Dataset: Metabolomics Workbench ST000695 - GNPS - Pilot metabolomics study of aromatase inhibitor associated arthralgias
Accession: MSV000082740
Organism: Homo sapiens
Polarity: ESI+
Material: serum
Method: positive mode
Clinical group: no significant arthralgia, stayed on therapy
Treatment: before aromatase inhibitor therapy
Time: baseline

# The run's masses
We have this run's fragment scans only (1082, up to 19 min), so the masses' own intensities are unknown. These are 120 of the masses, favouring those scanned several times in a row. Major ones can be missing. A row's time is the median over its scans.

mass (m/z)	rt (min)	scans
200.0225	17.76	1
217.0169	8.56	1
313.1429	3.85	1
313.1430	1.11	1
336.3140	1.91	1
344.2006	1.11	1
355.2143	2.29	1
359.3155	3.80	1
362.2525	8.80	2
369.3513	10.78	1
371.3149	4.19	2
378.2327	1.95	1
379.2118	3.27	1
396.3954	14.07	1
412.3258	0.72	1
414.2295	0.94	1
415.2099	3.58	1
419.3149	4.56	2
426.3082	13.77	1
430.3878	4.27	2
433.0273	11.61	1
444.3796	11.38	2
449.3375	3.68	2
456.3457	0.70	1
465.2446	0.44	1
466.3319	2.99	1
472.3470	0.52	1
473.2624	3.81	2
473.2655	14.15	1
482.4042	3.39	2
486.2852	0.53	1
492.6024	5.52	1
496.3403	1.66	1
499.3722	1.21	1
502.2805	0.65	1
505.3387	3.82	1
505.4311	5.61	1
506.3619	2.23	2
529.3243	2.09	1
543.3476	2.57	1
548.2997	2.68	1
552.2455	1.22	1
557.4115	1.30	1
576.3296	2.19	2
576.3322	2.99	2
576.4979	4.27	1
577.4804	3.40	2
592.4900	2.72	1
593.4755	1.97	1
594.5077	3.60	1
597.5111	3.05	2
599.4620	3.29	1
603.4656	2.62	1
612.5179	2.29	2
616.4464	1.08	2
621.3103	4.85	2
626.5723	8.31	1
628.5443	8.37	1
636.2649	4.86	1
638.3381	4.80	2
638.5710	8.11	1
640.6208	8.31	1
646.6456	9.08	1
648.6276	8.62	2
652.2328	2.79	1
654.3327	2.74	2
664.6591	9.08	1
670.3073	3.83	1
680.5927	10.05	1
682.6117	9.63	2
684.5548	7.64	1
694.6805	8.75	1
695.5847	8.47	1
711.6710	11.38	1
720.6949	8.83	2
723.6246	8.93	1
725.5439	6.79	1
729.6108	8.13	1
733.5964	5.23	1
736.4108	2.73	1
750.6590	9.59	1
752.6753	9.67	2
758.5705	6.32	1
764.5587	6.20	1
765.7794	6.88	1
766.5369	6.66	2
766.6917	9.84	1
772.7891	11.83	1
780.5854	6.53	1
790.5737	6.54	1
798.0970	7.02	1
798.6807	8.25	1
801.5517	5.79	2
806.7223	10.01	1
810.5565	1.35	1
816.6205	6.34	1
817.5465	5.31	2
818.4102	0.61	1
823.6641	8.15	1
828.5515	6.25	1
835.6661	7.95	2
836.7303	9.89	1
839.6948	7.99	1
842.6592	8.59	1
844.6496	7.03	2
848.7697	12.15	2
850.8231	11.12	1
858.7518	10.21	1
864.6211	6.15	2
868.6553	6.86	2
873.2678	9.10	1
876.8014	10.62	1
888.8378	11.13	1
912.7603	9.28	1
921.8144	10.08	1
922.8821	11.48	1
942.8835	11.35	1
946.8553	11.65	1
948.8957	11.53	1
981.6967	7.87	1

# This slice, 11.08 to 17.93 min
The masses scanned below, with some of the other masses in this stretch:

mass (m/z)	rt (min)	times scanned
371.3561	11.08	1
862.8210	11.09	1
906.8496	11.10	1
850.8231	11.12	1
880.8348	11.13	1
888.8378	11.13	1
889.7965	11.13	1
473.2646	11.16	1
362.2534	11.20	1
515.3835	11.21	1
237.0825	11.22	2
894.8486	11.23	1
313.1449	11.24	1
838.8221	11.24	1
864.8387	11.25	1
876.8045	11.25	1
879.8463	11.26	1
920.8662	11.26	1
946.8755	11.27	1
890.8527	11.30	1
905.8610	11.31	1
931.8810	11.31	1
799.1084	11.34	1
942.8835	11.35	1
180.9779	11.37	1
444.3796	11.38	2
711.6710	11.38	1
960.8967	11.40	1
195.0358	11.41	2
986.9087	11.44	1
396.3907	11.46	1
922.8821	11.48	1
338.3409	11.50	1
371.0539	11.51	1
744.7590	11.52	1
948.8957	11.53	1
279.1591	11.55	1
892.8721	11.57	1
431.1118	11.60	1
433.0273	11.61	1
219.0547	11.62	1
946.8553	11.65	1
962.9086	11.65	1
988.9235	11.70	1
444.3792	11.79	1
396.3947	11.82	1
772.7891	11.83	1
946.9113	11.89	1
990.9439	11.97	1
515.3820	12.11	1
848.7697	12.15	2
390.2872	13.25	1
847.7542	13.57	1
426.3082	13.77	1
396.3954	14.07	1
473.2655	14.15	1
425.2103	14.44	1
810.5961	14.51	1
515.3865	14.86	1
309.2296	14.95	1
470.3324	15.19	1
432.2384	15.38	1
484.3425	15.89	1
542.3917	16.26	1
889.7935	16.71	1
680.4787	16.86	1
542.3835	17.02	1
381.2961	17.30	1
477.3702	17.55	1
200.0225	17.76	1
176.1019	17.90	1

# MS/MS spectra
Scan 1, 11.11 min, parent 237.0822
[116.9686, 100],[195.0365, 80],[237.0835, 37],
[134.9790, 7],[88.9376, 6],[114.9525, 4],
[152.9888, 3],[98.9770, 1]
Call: Likely inorganic or metal-containing ion. (p = 0.93)

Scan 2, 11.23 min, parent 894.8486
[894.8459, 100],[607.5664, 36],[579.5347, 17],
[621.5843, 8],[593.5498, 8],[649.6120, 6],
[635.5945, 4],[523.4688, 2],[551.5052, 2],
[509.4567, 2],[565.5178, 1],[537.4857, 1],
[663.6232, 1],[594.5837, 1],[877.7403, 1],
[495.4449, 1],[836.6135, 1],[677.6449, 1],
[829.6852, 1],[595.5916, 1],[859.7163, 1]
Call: Lipid: TG 53:0 (C56H108O6, [M+NH4]+).
Assigned peaks: 894.8459 C56H112NO6+ precursor | 649.6120 C42H81O4+ | 635.5945 C41H79O4+ | 621.5843 C40H77O4+ | 607.5664 C39H75O4+ | 593.5498 C38H73O4+ | 579.5347 C37H71O4+ | 565.5178 C36H69O4+ | 551.5052 C35H67O4+ | 509.4567 C32H61O4+

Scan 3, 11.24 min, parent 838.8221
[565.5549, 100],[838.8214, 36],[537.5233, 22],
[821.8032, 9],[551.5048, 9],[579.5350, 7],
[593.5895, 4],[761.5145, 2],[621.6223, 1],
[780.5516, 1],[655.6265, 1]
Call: Ion formula probably C53H108NO5+.
Assigned peaks: 838.8214 C53H108NO5+ precursor | 593.5895 C39H77O3+ | 565.5549 C37H73O3+ | 537.5233 C35H69O3+

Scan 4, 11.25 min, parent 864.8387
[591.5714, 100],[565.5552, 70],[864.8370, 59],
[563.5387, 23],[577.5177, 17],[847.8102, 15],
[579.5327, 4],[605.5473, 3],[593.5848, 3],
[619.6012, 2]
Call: Ion formula probably C55H110NO5+.
Assigned peaks: 864.8370 C55H110NO5+ precursor | 847.8102 C55H107O5+ loss of NH3 | 591.5714 C39H75O3+ | 579.5327 C37H71O4+ | 565.5552 C37H73O3+ | 563.5387 C37H71O3+

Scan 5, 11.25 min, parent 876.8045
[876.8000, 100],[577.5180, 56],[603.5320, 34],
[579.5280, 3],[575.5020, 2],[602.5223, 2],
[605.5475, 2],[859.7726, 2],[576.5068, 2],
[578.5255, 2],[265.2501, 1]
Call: Level 3: TG 52:2 | C55H102O6 | [M+NH4]+.
Assigned peaks: 876.8000 C55H106NO6+ precursor | 603.5320 C39H71O4+ | 577.5180 C37H69O4+

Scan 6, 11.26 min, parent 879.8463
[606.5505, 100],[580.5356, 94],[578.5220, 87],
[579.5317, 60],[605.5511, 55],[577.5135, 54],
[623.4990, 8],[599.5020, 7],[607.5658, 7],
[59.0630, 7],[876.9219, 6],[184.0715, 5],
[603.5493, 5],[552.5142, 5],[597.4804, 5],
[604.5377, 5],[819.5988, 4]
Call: Ion formula C55H111N2O5+; adduct and structure open. This ion alone may not settle the call.

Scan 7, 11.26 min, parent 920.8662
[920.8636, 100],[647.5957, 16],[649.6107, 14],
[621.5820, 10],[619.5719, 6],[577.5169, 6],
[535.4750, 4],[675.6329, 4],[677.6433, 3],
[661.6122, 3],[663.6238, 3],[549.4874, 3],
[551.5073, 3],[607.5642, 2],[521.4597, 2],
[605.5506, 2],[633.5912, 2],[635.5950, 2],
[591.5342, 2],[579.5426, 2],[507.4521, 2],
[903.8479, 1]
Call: triacylglycerol; TG 55:1; C58H110O6; [M+NH4]+.
Assigned peaks: 920.8636 C58H114NO6+ precursor | 677.6433 C44H85O4+ | 675.6329 C44H83O4+ | 661.6122 C43H81O4+ | 649.6107 C42H81O4+ | 647.5957 C42H79O4+ | 635.5950 C41H79O4+ | 621.5820 C40H77O4+ | 607.5642 C39H75O4+ | 605.5506 C39H73O4+ | 591.5342 C38H71O4+ | 577.5169 C37H69O4+ | 551.5073 C35H67O4+ | 549.4874 C35H65O4+ | 535.4750 C34H63O4+ | 521.4597 C33H61O4+

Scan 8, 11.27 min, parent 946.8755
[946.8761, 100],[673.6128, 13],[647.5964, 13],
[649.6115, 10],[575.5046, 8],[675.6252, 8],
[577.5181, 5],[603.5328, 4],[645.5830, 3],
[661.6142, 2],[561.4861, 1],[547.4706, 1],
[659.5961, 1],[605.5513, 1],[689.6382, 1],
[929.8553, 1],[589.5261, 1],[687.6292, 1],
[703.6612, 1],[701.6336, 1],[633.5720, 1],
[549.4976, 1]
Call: triacylglycerol; TG 57:2; C60H112O6; [M+NH4]+.
Assigned peaks: 946.8761 C60H116NO6+ precursor | 929.8553 C60H113O6+ loss of NH3 | 703.6612 C46H87O4+ | 687.6292 C45H83O4+ | 673.6128 C44H81O4+ | 661.6142 C43H81O4+ | 659.5961 C43H79O4+ | 649.6115 C42H81O4+ | 647.5964 C42H79O4+ | 645.5830 C42H77O4+ | 605.5513 C39H73O4+ | 603.5328 C39H71O4+ | 577.5181 C37H69O4+ | 575.5046 C37H67O4+ | 561.4861 C36H65O4+ | 547.4706 C35H63O4+

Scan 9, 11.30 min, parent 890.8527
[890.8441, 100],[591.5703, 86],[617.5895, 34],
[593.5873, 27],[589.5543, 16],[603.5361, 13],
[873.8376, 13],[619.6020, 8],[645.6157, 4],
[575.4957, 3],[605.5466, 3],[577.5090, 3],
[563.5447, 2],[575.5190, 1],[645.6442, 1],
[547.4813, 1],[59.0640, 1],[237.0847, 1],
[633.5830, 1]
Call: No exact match. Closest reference: TG 56:2 ([M+NH4]+ 932.8641), shifted by -42.0106 (-C2H2O). Ion C57H112NO5+, neutral C57H108O5. Treat the relationship as a lead only.
Assigned peaks: 633.5830 C41H77O4+ | 617.5895 C41H77O3+ | 593.5873 C39H77O3+ | 591.5703 C39H75O3+ | 589.5543 C39H73O3+

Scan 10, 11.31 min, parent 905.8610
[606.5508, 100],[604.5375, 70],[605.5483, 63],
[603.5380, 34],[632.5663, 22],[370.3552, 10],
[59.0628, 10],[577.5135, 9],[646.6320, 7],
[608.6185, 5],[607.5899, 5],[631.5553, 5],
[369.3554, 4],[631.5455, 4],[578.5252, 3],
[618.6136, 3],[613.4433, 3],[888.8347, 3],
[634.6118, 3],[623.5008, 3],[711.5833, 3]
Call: Ion formula C57H113N2O5+; adduct and structure open. This ion alone may not settle the call.

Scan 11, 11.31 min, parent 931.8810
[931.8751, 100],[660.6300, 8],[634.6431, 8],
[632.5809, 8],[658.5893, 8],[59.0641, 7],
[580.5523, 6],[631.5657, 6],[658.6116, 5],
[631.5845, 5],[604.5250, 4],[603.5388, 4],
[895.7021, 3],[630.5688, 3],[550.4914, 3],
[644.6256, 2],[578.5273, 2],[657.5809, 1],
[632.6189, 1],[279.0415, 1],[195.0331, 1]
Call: Ion formula C59H115N2O5+; adduct and structure open. This ion alone may not settle the call. (p = 0.96).
Assigned peaks: 931.8751 C59H115N2O5+ precursor | 660.6300 C43H82NO3+ | 658.6116 C43H80NO3+ | 658.5893 C43H78O4+• | 644.6256 C42H80N2O2+• | 631.5657 C41H75O4+ | 630.5688 C40H74N2O3+• | 603.5388 C39H71O4+

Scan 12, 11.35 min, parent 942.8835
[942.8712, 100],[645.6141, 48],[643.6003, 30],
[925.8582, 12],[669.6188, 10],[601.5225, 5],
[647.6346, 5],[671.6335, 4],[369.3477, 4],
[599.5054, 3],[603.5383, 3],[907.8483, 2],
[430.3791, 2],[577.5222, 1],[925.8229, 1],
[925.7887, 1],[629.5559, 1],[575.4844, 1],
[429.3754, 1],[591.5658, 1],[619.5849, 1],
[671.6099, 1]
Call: Ion formula probably C61H116NO5+. (p = 0.58).
Assigned peaks: 925.8582 C61H113O5+ loss of NH3 | 907.8483 C61H111O4+ loss of H2O + NH3 | 671.6335 C45H83O3+ | 669.6188 C45H81O3+ | 647.6346 C43H83O3+ | 643.6003 C43H79O3+ | 603.5383 C39H71O4+ | 601.5225 C39H69O4+

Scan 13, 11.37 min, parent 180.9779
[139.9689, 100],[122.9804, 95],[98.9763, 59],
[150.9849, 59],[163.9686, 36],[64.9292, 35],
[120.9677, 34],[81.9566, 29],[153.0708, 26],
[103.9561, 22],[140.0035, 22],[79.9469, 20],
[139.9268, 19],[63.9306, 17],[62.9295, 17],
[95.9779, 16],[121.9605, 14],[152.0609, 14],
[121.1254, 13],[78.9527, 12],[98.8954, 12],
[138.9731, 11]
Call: Likely inorganic or metal-containing ion. (p = 0.80)

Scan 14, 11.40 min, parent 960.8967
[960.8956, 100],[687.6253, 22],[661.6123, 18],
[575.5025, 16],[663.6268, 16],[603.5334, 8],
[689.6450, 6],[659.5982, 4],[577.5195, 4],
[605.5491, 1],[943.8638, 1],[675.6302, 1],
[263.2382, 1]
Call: Level 3: TG 58:2 | C61H114O6 | [M+NH4]+.
Assigned peaks: 960.8956 C61H118NO6+ precursor | 689.6450 C45H85O4+ | 687.6253 C45H83O4+ | 663.6268 C43H83O4+ | 661.6123 C43H81O4+ | 659.5982 C43H79O4+ | 605.5491 C39H73O4+ | 603.5334 C39H71O4+ | 577.5195 C37H69O4+ | 575.5025 C37H67O4+

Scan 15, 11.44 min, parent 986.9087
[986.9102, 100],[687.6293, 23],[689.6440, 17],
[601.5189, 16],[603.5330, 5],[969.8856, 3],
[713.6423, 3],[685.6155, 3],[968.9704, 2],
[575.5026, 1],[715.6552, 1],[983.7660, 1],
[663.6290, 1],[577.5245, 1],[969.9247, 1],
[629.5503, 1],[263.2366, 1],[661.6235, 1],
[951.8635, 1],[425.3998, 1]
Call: Level 3: TG 60:3 | C63H116O6 | [M+NH4]+. Only the total of carbons and double bonds is known.
Assigned peaks: 986.9102 C63H120NO6+ precursor | 969.8856 C63H117O6+ loss of NH3 | 713.6423 C47H85O4+ | 689.6440 C45H85O4+ | 687.6293 C45H83O4+ | 685.6155 C45H81O4+ | 603.5330 C39H71O4+ | 601.5189 C39H69O4+ | 575.5026 C37H67O4+

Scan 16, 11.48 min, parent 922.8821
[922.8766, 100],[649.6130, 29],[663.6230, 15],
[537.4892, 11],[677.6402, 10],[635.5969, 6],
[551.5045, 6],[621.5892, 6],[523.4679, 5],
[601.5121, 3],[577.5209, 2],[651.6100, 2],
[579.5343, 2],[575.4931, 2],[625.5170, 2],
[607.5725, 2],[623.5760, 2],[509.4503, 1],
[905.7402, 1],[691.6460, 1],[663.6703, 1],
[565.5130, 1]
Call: Level 3: TG 55:0 | C58H112O6 | [M+NH4]+. Only the total of carbons and double bonds is known.
Assigned peaks: 922.8766 C58H116NO6+ precursor | 649.6130 C42H81O4+ | 635.5969 C41H79O4+ | 579.5343 C37H71O4+ | 551.5045 C35H67O4+ | 537.4892 C34H65O4+

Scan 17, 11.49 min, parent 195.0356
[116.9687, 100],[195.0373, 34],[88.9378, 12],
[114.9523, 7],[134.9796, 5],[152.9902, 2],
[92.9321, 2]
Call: Likely inorganic or metal-containing ion. (p = 0.80)

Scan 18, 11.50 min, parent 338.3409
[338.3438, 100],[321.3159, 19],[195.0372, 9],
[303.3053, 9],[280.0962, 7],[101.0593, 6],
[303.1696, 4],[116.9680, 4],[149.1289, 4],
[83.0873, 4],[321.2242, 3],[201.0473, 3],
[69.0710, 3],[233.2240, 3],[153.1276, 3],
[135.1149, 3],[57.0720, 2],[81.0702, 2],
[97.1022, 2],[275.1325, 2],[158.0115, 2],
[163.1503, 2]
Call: Ion formula C22H44NO+; adduct and structure open.

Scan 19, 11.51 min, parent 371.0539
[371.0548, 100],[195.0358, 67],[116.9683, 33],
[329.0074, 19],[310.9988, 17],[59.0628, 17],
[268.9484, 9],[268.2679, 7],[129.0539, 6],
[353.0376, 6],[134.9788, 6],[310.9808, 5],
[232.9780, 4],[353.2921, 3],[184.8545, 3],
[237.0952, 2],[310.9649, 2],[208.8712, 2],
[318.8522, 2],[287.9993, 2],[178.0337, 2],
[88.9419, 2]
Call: Likely metal adduct ion. A better scan would help confirm this. (p = 0.76)

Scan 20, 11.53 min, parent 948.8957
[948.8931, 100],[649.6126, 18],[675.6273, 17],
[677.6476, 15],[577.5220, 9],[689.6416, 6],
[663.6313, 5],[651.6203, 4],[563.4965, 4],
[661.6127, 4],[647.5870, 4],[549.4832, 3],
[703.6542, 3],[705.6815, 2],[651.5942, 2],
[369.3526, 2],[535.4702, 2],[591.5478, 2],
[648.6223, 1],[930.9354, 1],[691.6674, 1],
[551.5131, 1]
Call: Ion formula C60H118NO6+; adduct and structure open. (p = 0.95). Class: Glycerolipids.
Assigned peaks: 948.8931 C60H118NO6+ precursor | 689.6416 C45H85O4+ | 677.6476 C44H85O4+ | 675.6273 C44H83O4+ | 663.6313 C43H83O4+ | 661.6127 C43H81O4+ | 651.5942 C41H79O5+ | 649.6126 C42H81O4+ | 647.5870 C41H77NO4+• | 577.5220 C37H69O4+ | 535.4702 C34H63O4+ | 369.3526 C27H45+

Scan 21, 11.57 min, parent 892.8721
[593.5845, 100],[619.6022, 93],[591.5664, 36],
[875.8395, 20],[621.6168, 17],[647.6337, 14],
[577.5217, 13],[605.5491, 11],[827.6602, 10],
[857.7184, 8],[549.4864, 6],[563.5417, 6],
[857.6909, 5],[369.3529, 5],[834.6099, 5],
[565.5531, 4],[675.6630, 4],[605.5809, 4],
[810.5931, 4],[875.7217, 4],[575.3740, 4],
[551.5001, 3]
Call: Ion formula probably C57H114NO5+.
Assigned peaks: 875.8395 C57H111O5+ loss of NH3 | 647.6337 C43H83O3+ | 621.6168 C41H81O3+ | 619.6022 C41H79O3+ | 593.5845 C39H77O3+ | 565.5531 C37H73O3+ | 563.5417 C37H71O3+ | 369.3529 C27H45+

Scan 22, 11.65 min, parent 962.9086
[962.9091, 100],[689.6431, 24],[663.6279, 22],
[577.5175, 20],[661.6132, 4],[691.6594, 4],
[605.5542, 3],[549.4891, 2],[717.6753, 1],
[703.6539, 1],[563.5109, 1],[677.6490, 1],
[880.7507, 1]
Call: triacylglycerol; TG 58:1; C61H116O6; [M+NH4]+.
Assigned peaks: 962.9091 C61H120NO6+ precursor | 691.6594 C45H87O4+ | 689.6431 C45H85O4+ | 663.6279 C43H83O4+ | 661.6132 C43H81O4+ | 605.5542 C39H73O4+ | 577.5175 C37H69O4+ | 549.4891 C35H65O4+

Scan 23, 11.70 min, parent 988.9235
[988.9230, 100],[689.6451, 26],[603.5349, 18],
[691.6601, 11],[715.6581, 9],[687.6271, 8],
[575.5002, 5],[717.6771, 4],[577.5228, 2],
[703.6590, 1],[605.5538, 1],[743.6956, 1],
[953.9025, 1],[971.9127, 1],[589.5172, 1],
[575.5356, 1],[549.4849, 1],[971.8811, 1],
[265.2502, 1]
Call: [M+NH4]+ of TG 60:2, C63H118O6 (rule-based lipid annotation).
Assigned peaks: 988.9230 C63H122NO6+ precursor | 717.6771 C47H89O4+ | 715.6581 C47H87O4+ | 703.6590 C46H87O4+ | 691.6601 C45H87O4+ | 689.6451 C45H85O4+ | 687.6271 C45H83O4+ | 605.5538 C39H73O4+ | 603.5349 C39H71O4+ | 577.5228 C37H69O4+

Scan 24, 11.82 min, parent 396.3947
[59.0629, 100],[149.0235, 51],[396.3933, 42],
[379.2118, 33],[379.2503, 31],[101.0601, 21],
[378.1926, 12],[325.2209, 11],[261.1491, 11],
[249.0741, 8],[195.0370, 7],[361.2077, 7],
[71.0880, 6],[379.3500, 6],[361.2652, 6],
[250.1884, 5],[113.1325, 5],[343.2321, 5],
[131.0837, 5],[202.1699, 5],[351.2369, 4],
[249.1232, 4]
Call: Fragments with one fitting formula: 113.1325 C8H17+, 101.0601 C5H9O2+. Formula: undetermined. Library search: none.

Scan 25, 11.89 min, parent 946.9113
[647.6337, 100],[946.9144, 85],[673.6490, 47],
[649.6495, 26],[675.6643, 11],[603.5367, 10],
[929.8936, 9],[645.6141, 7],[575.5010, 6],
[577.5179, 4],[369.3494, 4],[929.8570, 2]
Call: Ion formula probably C61H120NO5+.
Assigned peaks: 946.9144 C61H120NO5+ precursor | 929.8936 C61H117O5+ loss of NH3 | 675.6643 C45H87O3+ | 673.6490 C45H85O3+ | 649.6495 C43H85O3+ | 647.6337 C43H83O3+ | 577.5179 C37H69O4+

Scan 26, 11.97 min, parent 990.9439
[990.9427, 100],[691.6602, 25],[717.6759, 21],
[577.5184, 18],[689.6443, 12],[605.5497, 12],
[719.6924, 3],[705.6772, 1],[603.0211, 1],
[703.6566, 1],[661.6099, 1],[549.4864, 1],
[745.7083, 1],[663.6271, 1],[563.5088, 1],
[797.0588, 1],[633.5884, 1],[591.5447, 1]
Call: Level 3: TG 60:1 | C63H120O6 | [M+NH4]+.
Assigned peaks: 990.9427 C63H124NO6+ precursor | 719.6924 C47H91O4+ | 717.6759 C47H89O4+ | 705.6772 C46H89O4+ | 691.6602 C45H87O4+ | 689.6443 C45H85O4+ | 605.5497 C39H73O4+ | 577.5184 C37H69O4+

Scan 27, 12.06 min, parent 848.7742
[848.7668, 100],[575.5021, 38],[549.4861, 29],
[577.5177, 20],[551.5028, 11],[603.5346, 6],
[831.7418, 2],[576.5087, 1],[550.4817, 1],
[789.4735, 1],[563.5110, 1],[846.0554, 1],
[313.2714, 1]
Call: Ion formula probably C53H102NO6+.
Assigned peaks: 848.7668 C53H102NO6+ precursor | 831.7418 C53H99O6+ loss of NH3 | 603.5346 C39H71O4+ | 577.5177 C37H69O4+ | 575.5021 C37H67O4+ | 551.5028 C35H67O4+ | 549.4861 C35H65O4+

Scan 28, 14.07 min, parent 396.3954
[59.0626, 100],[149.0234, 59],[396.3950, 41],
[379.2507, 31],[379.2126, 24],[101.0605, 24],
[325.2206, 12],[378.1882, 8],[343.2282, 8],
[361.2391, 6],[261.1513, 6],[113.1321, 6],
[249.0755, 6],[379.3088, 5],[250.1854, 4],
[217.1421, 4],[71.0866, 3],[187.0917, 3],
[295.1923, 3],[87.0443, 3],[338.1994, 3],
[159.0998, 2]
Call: Fragments with one fitting formula: 113.1321 C8H17+, 101.0605 C5H9O2+. Formula: undetermined. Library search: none.

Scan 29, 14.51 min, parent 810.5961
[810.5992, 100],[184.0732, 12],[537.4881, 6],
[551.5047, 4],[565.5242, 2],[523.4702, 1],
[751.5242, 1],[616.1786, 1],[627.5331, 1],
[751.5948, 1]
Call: C46H85NO8P+; most likely C46H84NO8P as [M+H]+. No structure assigned. (p = 0.97). Class: Glycerophospholipids.
Assigned peaks: 810.5992 C46H85NO8P+ precursor | 751.5242 C43H76O8P+ loss of C3H9N | 627.5331 C41H71O4+ loss of C5H14NO4P | 565.5242 C39H67NO+• | 551.5047 C35H67O4+ | 537.4881 C34H65O4+ | 523.4702 C33H63O4+ | 184.0732 C5H15NO4P+

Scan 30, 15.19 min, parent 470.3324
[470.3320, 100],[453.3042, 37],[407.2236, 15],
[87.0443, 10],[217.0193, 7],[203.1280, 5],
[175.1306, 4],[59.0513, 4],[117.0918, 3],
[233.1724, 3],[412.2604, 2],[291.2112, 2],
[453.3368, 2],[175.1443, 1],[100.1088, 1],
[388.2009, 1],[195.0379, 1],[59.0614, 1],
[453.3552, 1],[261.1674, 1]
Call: Fragments with one fitting formula: 117.0918 C6H13O2+, 87.0443 C4H7O2+. Formula: undetermined. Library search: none.

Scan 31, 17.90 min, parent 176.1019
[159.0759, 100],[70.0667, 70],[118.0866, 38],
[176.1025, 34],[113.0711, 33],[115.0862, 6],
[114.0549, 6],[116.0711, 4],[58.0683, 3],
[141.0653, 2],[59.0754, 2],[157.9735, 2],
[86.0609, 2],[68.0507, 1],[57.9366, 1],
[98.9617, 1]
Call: Level 2: Citrulline | C6H13N3O3 | [M+H]+ | NC(=O)NCCCC(N)C(=O)O. Class: Organic acids and derivatives > Carboxylic acids and derivatives.
Assigned peaks: 176.1025 C6H14N3O3+ precursor | 159.0759 C6H11N2O3+ loss of NH3 | 141.0653 C6H9N2O2+ loss of H2O + NH3 | 118.0866 C5H12NO2+ (*CCCC(N)C(=O)O) | 116.0711 C5H10NO2+ (*CCCC(N)C(=O)O) | 115.0862 C5H11N2O+ loss of CH3NO2 | 114.0549 C5H8NO2+ loss of CH6N2O | 113.0711 C5H9N2O+ loss of CH5NO2 | 86.0609 C4H8NO+ loss of C2H6N2O2

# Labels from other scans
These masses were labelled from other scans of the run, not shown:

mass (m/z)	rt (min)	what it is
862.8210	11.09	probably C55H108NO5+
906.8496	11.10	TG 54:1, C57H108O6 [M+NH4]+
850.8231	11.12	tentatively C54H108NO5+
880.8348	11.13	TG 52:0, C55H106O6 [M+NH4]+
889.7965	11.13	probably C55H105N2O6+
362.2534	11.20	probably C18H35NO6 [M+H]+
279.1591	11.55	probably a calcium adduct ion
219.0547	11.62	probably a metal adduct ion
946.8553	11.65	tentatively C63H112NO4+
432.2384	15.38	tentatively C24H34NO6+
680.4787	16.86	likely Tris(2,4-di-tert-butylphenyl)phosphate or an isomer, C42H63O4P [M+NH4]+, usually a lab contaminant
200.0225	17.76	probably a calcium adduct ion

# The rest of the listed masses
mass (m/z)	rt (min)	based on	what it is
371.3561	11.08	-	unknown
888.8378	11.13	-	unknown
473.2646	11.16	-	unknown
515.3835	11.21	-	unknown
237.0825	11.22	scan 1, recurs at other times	probably an inorganic or metal-containing ion (perhaps background, or a peak's tail)
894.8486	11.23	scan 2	TG 53:0, C56H108O6 [M+NH4]+
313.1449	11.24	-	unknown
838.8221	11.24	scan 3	tentatively C53H108NO5+
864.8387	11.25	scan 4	tentatively C55H110NO5+
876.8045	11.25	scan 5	TG 52:2, C55H102O6 [M+NH4]+
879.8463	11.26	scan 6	probably C55H111N2O5+
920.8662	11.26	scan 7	TG 55:1, C58H110O6 [M+NH4]+
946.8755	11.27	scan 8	TG 57:2, C60H112O6 [M+NH4]+
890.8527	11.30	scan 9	probably C57H108O5 [M+NH4]+
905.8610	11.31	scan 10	probably C57H113N2O5+
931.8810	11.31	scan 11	probably C59H115N2O5+
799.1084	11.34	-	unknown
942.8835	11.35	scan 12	tentatively C61H116NO5+
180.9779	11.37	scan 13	probably an inorganic or metal-containing ion
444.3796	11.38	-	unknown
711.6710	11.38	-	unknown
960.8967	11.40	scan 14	TG 58:2, C61H114O6 [M+NH4]+
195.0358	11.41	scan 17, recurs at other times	probably an inorganic or metal-containing ion (perhaps background, or a peak's tail)
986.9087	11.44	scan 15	TG 60:3, C63H116O6 [M+NH4]+
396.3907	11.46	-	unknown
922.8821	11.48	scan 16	TG 55:0, C58H112O6 [M+NH4]+
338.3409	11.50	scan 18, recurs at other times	probably C22H44NO+ (perhaps background, or a peak's tail)
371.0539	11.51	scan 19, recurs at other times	probably a metal adduct ion (perhaps background, or a peak's tail)
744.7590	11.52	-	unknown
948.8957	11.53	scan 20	C60H118NO6+
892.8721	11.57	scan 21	tentatively C57H114NO5+
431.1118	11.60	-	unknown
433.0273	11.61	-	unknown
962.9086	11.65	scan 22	TG 58:1, C61H116O6 [M+NH4]+
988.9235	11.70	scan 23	TG 60:2, C63H118O6 [M+NH4]+
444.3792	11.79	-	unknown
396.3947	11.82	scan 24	unknown
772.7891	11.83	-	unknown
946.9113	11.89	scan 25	tentatively C61H120NO5+
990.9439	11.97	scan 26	TG 60:1, C63H120O6 [M+NH4]+
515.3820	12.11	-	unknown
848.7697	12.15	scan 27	tentatively C53H102NO6+
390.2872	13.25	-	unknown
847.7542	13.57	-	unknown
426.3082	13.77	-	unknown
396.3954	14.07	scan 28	unknown
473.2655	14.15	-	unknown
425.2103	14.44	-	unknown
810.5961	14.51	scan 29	probably C46H84NO8P [M+H]+
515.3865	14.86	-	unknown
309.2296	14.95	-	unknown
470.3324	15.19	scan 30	unknown
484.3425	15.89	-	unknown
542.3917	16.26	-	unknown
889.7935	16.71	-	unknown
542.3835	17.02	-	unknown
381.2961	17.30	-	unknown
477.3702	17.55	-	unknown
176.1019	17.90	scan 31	putatively Citrulline, C6H13N3O3 [M+H]+